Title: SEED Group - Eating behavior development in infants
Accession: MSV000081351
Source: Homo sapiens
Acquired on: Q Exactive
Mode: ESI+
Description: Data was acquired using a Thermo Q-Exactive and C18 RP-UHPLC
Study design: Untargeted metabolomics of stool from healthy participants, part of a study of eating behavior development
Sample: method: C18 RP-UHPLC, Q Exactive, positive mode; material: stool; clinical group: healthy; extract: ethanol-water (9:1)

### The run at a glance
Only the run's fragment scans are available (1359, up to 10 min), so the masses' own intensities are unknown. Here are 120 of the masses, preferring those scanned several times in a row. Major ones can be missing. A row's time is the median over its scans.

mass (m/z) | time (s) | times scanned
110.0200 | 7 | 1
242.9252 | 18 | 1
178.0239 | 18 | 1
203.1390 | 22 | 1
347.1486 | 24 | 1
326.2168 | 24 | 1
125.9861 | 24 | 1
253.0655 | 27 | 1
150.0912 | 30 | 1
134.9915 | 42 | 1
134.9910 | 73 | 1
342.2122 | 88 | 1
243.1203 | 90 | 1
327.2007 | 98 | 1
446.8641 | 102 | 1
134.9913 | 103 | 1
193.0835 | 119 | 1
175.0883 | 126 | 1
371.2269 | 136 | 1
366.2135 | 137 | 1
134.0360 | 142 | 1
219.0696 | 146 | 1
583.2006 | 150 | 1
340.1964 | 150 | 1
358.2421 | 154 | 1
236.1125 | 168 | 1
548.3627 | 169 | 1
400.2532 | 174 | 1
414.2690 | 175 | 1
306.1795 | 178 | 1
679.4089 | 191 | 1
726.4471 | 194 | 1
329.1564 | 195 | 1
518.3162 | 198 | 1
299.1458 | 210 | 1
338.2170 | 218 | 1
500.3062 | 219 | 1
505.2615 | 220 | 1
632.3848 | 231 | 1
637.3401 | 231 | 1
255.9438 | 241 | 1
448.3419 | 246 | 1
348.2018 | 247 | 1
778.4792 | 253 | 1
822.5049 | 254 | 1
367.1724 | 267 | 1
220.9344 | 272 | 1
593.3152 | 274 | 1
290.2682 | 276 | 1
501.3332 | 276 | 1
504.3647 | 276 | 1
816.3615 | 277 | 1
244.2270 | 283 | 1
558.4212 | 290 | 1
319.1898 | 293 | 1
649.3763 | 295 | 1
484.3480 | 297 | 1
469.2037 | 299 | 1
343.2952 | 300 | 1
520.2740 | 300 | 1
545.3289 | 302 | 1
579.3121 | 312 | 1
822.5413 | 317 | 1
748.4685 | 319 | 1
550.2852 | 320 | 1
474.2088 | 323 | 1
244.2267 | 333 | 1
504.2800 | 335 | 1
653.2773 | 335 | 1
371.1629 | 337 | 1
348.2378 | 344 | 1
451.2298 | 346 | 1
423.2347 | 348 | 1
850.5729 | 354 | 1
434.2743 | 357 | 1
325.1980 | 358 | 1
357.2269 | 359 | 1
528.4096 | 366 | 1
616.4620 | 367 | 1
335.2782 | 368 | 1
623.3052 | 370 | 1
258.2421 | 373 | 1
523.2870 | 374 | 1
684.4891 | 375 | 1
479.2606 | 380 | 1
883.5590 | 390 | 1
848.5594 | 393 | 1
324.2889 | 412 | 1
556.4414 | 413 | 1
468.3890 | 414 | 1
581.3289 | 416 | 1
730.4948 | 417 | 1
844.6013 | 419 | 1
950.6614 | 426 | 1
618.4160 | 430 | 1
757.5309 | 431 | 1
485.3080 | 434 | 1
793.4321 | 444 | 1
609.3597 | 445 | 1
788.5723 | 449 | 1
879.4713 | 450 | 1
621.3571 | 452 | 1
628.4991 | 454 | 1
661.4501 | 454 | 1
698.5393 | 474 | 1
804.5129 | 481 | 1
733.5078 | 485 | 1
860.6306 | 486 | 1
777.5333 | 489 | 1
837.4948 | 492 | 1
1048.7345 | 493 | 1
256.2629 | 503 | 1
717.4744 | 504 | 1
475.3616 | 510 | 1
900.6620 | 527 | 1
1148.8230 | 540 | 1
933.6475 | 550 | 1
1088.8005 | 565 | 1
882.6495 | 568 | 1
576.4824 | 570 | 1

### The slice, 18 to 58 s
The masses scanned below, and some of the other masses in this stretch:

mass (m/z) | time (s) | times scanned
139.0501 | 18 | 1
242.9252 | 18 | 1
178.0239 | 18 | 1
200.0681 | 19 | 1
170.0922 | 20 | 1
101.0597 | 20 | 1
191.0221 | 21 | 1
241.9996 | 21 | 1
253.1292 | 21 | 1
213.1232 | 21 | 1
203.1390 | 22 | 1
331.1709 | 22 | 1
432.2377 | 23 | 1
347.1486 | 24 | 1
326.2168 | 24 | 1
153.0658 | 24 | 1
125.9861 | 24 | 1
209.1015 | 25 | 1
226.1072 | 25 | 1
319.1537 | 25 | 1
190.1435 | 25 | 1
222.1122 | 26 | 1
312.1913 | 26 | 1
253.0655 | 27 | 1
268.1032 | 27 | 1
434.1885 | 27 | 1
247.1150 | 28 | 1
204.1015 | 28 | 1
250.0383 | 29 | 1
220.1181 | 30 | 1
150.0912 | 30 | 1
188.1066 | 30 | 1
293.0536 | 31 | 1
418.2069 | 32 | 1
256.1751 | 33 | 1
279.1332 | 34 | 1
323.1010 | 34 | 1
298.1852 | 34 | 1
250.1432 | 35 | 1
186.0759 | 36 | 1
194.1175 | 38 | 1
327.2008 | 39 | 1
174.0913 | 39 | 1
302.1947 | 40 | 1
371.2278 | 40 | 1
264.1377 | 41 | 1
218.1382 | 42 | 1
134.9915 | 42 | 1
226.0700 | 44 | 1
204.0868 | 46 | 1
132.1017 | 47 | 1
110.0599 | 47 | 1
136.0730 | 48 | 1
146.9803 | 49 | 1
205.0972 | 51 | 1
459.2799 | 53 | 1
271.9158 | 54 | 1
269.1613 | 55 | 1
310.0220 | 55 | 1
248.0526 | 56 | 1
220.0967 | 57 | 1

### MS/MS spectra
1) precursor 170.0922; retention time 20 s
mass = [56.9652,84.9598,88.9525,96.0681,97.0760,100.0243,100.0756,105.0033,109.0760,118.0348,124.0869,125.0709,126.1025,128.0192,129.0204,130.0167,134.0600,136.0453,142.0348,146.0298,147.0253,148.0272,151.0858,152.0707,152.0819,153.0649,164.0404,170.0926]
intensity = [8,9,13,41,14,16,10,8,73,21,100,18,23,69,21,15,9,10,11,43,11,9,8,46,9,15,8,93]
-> Tentatively 1-Methyl-L-histidine, Cn1cnc(CC(N)C(=O)O)c1 (C7H11N3O2, [M+H]+). Estimated probability 0.58. Class: Carboxylic acids and derivatives.
Candidates for C7H11N3O2 [M+H]+, with the chance of each: 1-Methyl-L-histidine, Cn1cnc(CC(N)C(=O)O)c1, p=58% | 3-methylhistidine, Cn1cncc1CC(N)C(=O)O, p=13% | Ipronidazole, CC(C)c1ncc([N+](=O)[O-])n1C, p=3% | other, p=26%

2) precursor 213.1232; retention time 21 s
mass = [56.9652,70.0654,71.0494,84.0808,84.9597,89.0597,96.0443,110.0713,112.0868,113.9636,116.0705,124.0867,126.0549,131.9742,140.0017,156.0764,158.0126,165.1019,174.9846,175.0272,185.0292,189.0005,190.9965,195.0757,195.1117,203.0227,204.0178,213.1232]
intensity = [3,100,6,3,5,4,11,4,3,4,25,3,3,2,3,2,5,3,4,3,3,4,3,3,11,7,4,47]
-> Likely formula C10H16N2O3 ([M+H]+, ion C10H17N2O3+). Estimated probability 0.90. Class: Carboxylic acids and derivatives.

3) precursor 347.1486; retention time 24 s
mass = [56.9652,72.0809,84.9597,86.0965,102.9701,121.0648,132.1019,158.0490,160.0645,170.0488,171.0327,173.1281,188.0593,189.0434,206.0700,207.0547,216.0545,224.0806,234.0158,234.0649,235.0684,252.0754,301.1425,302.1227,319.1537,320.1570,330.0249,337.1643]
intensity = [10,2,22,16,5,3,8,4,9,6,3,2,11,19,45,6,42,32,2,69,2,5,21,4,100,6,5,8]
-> Probably not a sample metabolite as such: calcium adduct ion, CaC13H27N2O6+. Estimated probability 0.60.

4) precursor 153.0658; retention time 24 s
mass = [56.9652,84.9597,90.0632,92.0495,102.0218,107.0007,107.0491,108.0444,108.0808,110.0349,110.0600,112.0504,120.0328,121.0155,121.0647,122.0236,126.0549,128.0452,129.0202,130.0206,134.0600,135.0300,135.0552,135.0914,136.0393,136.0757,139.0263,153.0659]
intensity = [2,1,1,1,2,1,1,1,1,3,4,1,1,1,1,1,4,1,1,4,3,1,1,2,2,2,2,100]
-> Appears at about the same time as scan 1, and the two masses fit one molecule, C7H11N3O2, as [M+H]+ there and [M+H-NH3]+ here. The ion is then C7H9N2O2+.

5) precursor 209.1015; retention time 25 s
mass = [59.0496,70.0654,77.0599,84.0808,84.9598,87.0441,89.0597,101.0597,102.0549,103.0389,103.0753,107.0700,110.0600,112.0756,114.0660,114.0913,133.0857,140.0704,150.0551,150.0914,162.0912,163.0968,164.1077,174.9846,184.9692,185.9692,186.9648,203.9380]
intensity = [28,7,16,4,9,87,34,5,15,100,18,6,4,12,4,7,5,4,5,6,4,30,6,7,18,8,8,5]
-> The ion is C8H17O6+. Estimated probability 1.00.

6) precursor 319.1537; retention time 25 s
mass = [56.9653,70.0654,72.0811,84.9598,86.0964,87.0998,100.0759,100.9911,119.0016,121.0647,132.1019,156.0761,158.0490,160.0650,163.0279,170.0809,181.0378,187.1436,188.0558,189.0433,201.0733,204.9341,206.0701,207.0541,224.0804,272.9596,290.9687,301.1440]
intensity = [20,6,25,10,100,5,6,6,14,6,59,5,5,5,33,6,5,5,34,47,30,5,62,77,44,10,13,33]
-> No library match. Formula: undetermined. Precursor loses H2O to 301.1440. Small ions: 100.0759 C5H10NO+, 86.0964 C5H12N+, 72.0811 C4H10N+, 70.0654 C4H8N+. Often a marker: 86.0964 (leucine or isoleucine immonium); isomers are possible.

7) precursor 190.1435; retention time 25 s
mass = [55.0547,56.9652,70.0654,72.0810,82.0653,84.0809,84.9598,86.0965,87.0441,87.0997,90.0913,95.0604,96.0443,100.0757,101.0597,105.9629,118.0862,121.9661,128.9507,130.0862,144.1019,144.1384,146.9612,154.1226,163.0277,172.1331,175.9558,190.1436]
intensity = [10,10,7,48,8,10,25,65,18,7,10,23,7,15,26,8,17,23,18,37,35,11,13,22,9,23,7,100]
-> Likely formula C9H19NO3 ([M+H]+, ion C9H20NO3+). Estimated probability 0.97.
Candidates for C9H19NO3 [M+H]+, with the chance of each: 2-(2-hydroxybutylamino)-3-methylbutanoic acid, CCC(O)CNC(C(=O)O)C(C)C, p=7% | CC(C)C(NC(C)(C)CO)C(=O)O, p=6% | 2-(3-hydroxybutan-2-ylamino)-3-methylbutanoic acid, CC(C)C(NC(C)C(C)O)C(=O)O, p=5% | 2-(3-hydroxybutan-2-ylamino)pentanoic acid, CCCC(NC(C)C(C)O)C(=O)O, p=3% | other, p=79%

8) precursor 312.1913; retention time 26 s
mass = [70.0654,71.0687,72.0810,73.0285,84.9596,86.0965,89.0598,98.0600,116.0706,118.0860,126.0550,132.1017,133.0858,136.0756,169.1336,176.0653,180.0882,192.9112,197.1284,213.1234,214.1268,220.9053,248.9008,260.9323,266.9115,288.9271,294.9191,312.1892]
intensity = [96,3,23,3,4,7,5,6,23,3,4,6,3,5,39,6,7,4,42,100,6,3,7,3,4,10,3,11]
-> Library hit: Val-pro-pro; C15H25N3O4; [M+H]+; CC(C)C(N)C(=O)N1CCCC1C(=O)N1CCCC1C(=O)O. Class: Organic Polymers / Polypeptides.

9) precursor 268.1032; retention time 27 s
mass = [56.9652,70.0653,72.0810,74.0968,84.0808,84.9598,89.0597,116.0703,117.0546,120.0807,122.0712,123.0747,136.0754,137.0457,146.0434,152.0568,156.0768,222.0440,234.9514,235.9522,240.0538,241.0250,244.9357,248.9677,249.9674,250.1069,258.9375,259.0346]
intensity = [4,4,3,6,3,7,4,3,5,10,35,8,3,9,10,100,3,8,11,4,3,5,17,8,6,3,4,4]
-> The ion is C10H14N5O4+. Estimated probability 0.99. Class: Purine nucleosides.
Candidates for C10H13N5O4 [M+H]+, with the chance of each: 2'-Deoxyguanosine, N=c1nc(O)c2ncn(C3CC(O)C(CO)O3)c2[nH]1, p=11% | Nc1nc(=O)c2ncn(C3OC(CO)CC3O)c2[nH]1, p=6% | Oxetanocin G, N=c1nc(O)c2ncn(C3OC(CO)C3CO)c2[nH]1, p=5% | 5-[6-(hydroxyamino)purin-9-yl]-2-(hydroxymethyl)oxolan-3-ol, OCC1OC(n2cnc3c(NO)ncnc32)CC1O, p=4% | other, p=74%

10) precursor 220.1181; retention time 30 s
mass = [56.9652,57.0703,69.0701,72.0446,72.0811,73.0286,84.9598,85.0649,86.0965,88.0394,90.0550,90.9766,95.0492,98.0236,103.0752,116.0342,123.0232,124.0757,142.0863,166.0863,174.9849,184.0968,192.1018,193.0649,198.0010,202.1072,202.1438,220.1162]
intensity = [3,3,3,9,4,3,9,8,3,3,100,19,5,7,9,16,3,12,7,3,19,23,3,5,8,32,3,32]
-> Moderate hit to pantothenic acid, C(CNC(=O)C(O)C(C)(C)CO)C(=O)O; C9H17NO5 as [M+H]+. The formula is firmer than the structure. (Organic oxygen compounds / Organooxygen compounds)

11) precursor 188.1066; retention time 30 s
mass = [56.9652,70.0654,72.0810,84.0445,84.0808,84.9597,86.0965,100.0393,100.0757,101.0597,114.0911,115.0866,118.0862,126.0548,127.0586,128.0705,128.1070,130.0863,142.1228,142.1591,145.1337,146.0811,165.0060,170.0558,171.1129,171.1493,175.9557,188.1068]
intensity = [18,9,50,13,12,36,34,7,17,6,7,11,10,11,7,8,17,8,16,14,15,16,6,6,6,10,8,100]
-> Best ion formula, uncertain: C12H14NO+.

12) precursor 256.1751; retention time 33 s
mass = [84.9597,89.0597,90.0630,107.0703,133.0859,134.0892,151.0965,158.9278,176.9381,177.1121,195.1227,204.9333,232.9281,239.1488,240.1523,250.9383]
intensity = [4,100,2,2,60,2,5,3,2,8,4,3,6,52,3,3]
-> Formula C10H22O6, ion [M+NH4]+. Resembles pentaethylene glycol (OCCOCCOCCOCCOCCO) but not peak for peak; possibly an isomer.

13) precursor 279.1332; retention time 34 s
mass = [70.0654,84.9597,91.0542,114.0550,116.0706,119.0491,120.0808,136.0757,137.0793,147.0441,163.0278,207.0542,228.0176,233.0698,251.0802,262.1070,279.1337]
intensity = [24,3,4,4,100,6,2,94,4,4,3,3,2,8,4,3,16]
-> [M+H]+, C14H18N2O4, OC(=O)C1CCCN1C(=O)C(N)Cc1ccc(O)cc1, tyrosyl-proline [level 2]. Belongs to Organic acids and derivatives / Carboxylic acids and derivatives.

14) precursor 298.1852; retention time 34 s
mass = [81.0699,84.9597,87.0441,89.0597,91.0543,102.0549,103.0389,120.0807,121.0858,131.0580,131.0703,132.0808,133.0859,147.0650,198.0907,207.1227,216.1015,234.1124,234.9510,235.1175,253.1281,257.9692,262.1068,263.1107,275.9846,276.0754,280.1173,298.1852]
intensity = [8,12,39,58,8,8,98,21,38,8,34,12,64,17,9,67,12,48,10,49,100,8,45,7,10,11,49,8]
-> The ion is C12H28NO7+. Estimated probability 1.00. Class: Carboxylic acids and derivatives.

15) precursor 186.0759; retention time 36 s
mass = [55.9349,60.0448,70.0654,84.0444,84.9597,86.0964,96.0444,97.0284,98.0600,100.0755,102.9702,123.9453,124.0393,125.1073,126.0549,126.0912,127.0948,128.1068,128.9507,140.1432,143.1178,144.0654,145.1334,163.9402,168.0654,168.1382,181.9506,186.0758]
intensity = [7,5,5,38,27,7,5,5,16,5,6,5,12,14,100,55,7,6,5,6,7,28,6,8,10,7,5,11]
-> The ion is C8H12NO4+. Estimated probability 1.00.
Candidates for C8H13NO5 [M+H-H2O]+, with the chance of each: CC(=O)NC1C2OCC(O2)C(O)C1O, p=16% | other, p=84%

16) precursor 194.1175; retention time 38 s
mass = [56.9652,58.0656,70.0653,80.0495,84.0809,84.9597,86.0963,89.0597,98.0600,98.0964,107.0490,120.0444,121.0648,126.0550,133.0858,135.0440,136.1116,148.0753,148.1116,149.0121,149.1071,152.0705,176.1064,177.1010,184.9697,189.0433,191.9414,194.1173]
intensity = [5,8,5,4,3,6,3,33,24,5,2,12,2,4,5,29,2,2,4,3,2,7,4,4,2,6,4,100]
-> The ion is C11H16NO2+. Estimated probability 0.99.
Candidates for C11H16NO2 [M]+, with the chance of each: C[N+](C)(C)CC(=O)c1ccc(O)cc1 (in silico), p=6% | (4-carboxyphenyl)methyl-trimethylazanium, C[N+](C)(C)Cc1ccc(C(=O)O)cc1, p=4% | other, p=90%

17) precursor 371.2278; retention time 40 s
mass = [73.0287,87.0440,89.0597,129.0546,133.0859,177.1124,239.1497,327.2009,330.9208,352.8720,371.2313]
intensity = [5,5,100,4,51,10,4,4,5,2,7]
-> [M+H]+ of C16H34O9: Octaethylene glycol, OCCOCCOCCOCCOCCOCCOCCOCCO. Estimated probability 0.90. Class: Organooxygen compounds.
Candidates for C16H34O9 [M+H]+, with the chance of each: Octaethylene glycol, OCCOCCOCCOCCOCCOCCOCCOCCO, p=90% | other, p=10%

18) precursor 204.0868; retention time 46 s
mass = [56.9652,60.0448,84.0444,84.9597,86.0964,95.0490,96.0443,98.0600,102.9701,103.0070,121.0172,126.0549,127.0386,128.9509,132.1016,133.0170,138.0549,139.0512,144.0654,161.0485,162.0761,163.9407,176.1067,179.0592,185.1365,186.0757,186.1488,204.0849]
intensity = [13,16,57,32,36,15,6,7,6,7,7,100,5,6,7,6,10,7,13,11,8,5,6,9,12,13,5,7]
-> The ion is C8H14NO5+. Estimated probability 0.99.

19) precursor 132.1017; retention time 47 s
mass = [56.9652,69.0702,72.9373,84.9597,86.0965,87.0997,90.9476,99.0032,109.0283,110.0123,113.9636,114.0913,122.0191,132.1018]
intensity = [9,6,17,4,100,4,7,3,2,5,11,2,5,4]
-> Likely formula C6H13NO2 ([M+H]+, ion C6H14NO2+). Estimated probability 0.98. Class: Carboxylic acids and derivatives.
Candidates for C6H13NO2 [M+H]+, with the chance of each: Leucine, CC(C)CC(N)C(=O)O, p=25% | Isoleucine, CCC(C)C(N)C(=O)O, p=12% | Norleucine, CCCCC(N)C(=O)O, p=5% | other, p=58%

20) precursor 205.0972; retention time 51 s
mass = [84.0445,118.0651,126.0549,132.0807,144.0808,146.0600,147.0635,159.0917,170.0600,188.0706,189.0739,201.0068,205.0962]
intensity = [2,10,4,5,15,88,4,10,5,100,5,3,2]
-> [M+H]+, C11H12N2O2, c1(CC(N)C(=O)O)c[nH]c2ccccc12, Tryptophan [level 2] The isomer O=C(O)CNCc1c[nH]c2ccccc12 fits about as well. Belongs to Organoheterocyclic compounds > Indoles and derivatives.

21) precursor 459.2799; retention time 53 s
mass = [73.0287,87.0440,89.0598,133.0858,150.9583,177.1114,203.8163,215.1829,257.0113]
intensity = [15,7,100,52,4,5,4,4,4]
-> [M+H]+ of C20H42O11: decaethylene glycol, OCCOCCOCCOCCOCCOCCOCCOCCOCCOCCO. Estimated probability 0.91. Class: Organooxygen compounds.
Candidates for C20H42O11 [M+H]+, with the chance of each: decaethylene glycol, OCCOCCOCCOCCOCCOCCOCCOCCOCCOCCO, p=91% | other, p=9%

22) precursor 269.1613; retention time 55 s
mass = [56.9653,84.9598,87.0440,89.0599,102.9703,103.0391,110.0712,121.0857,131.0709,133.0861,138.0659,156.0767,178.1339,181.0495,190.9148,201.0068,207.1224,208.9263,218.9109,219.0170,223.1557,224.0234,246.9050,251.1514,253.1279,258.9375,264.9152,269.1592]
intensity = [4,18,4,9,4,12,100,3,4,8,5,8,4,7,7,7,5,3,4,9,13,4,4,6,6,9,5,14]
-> [M+H]+ of C12H20N4O3; a weak lead is Histidinyl-Isoleucine, CCC(C)C(NC(=O)C(N)Cc1c[nH]cn1)C(=O)O or something close to it. Estimated probability 0.63. Class: Carboxylic acids and derivatives.
Candidates for C12H20N4O3 [M+H]+, with the chance of each: Histidinyl-Isoleucine, CCC(C)C(NC(=O)C(N)Cc1c[nH]cn1)C(=O)O, p=20% | Histidinyl-Leucine, CC(C)CC(NC(=O)C(N)Cc1c[nH]cn1)C(=O)O, p=9% | other, p=71%

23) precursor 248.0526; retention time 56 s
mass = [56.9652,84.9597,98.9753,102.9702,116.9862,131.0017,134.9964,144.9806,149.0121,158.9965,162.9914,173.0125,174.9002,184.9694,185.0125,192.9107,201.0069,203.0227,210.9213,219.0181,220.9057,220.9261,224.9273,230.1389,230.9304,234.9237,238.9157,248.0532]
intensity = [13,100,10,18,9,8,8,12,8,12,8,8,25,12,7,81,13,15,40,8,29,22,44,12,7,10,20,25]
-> Likely inorganic or metal-containing ion. Estimated probability 0.80.

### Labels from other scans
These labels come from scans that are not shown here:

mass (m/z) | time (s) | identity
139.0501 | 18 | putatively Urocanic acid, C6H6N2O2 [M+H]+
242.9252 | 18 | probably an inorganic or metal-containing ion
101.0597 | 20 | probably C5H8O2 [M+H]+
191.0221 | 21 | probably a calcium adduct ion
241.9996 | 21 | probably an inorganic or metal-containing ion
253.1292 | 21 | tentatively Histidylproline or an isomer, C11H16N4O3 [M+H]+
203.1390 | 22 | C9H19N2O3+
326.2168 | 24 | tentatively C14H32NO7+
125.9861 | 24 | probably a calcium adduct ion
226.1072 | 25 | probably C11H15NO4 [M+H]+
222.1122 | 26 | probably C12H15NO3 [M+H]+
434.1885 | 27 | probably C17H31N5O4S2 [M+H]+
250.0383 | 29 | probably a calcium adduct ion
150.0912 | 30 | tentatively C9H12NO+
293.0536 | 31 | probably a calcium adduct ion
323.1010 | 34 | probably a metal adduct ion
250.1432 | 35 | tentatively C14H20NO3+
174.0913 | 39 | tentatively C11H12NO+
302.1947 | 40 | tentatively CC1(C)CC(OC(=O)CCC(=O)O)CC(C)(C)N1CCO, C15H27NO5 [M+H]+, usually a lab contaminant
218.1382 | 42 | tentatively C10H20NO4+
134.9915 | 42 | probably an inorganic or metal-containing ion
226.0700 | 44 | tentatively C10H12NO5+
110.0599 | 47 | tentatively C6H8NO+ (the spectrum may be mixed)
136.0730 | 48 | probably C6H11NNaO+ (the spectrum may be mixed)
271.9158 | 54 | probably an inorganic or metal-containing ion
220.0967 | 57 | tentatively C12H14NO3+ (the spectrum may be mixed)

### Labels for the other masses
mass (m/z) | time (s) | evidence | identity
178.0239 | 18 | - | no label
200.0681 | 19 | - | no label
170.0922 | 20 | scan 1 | tentatively 1-Methyl-L-histidine, C7H11N3O2 [M+H]+
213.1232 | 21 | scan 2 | probably C10H16N2O3 [M+H]+
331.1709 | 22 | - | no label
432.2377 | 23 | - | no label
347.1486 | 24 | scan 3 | probably a calcium adduct ion
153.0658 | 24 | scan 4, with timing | probably [M+H-NH3]+ of the molecule that gives 170.0922 (tentatively 1-Methyl-L-histidine)
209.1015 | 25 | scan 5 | C8H17O6+
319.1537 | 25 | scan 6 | no label
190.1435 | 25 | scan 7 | probably C9H19NO3 [M+H]+
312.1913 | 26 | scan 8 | putatively Val-pro-pro, C15H25N3O4 [M+H]+
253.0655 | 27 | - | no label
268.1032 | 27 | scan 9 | C10H14N5O4+
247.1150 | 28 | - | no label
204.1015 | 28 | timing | probably [M+H-H2O]+ of the molecule that gives 222.1122 (C12H15NO3)
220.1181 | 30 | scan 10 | tentatively pantothenic acid or an isomer, C9H17NO5 [M+H]+
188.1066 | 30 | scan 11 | tentatively C12H14NO+
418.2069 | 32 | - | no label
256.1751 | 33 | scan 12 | tentatively pentaethylene glycol or an isomer, C10H22O6 [M+NH4]+, usually a lab contaminant
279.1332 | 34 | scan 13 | putatively tyrosyl-proline, C14H18N2O4 [M+H]+
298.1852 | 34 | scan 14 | C12H28NO7+
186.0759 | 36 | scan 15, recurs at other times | C8H12NO4+ (perhaps background, or a peak's tail)
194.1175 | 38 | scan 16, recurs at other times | C11H16NO2+ (perhaps background, or a peak's tail)
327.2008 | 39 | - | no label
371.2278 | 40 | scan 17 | Octaethylene glycol, C16H34O9 [M+H]+, usually a lab contaminant
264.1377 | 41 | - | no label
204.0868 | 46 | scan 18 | C8H14NO5+
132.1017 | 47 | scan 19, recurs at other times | probably C6H13NO2 [M+H]+ (perhaps background, or a peak's tail)
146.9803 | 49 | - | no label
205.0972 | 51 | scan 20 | putatively Tryptophan or an isomer, C11H12N2O2 [M+H]+
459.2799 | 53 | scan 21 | decaethylene glycol, C20H42O11 [M+H]+, usually a lab contaminant
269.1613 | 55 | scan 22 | tentatively Histidinyl-Isoleucine or an isomer, C12H20N4O3 [M+H]+
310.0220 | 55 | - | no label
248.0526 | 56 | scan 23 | probably an inorganic or metal-containing ion

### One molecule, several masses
- At 20 s, 2 masses probably come from one molecule, tentatively 1-Methyl-L-histidine (C7H11N3O2): 170.0922 [M+H]+ and 153.0658 [M+H-NH3]+.
- At 26 s, 2 masses probably come from one molecule, C12H15NO3: 222.1122 [M+H]+ and 204.1015 [M+H-H2O]+.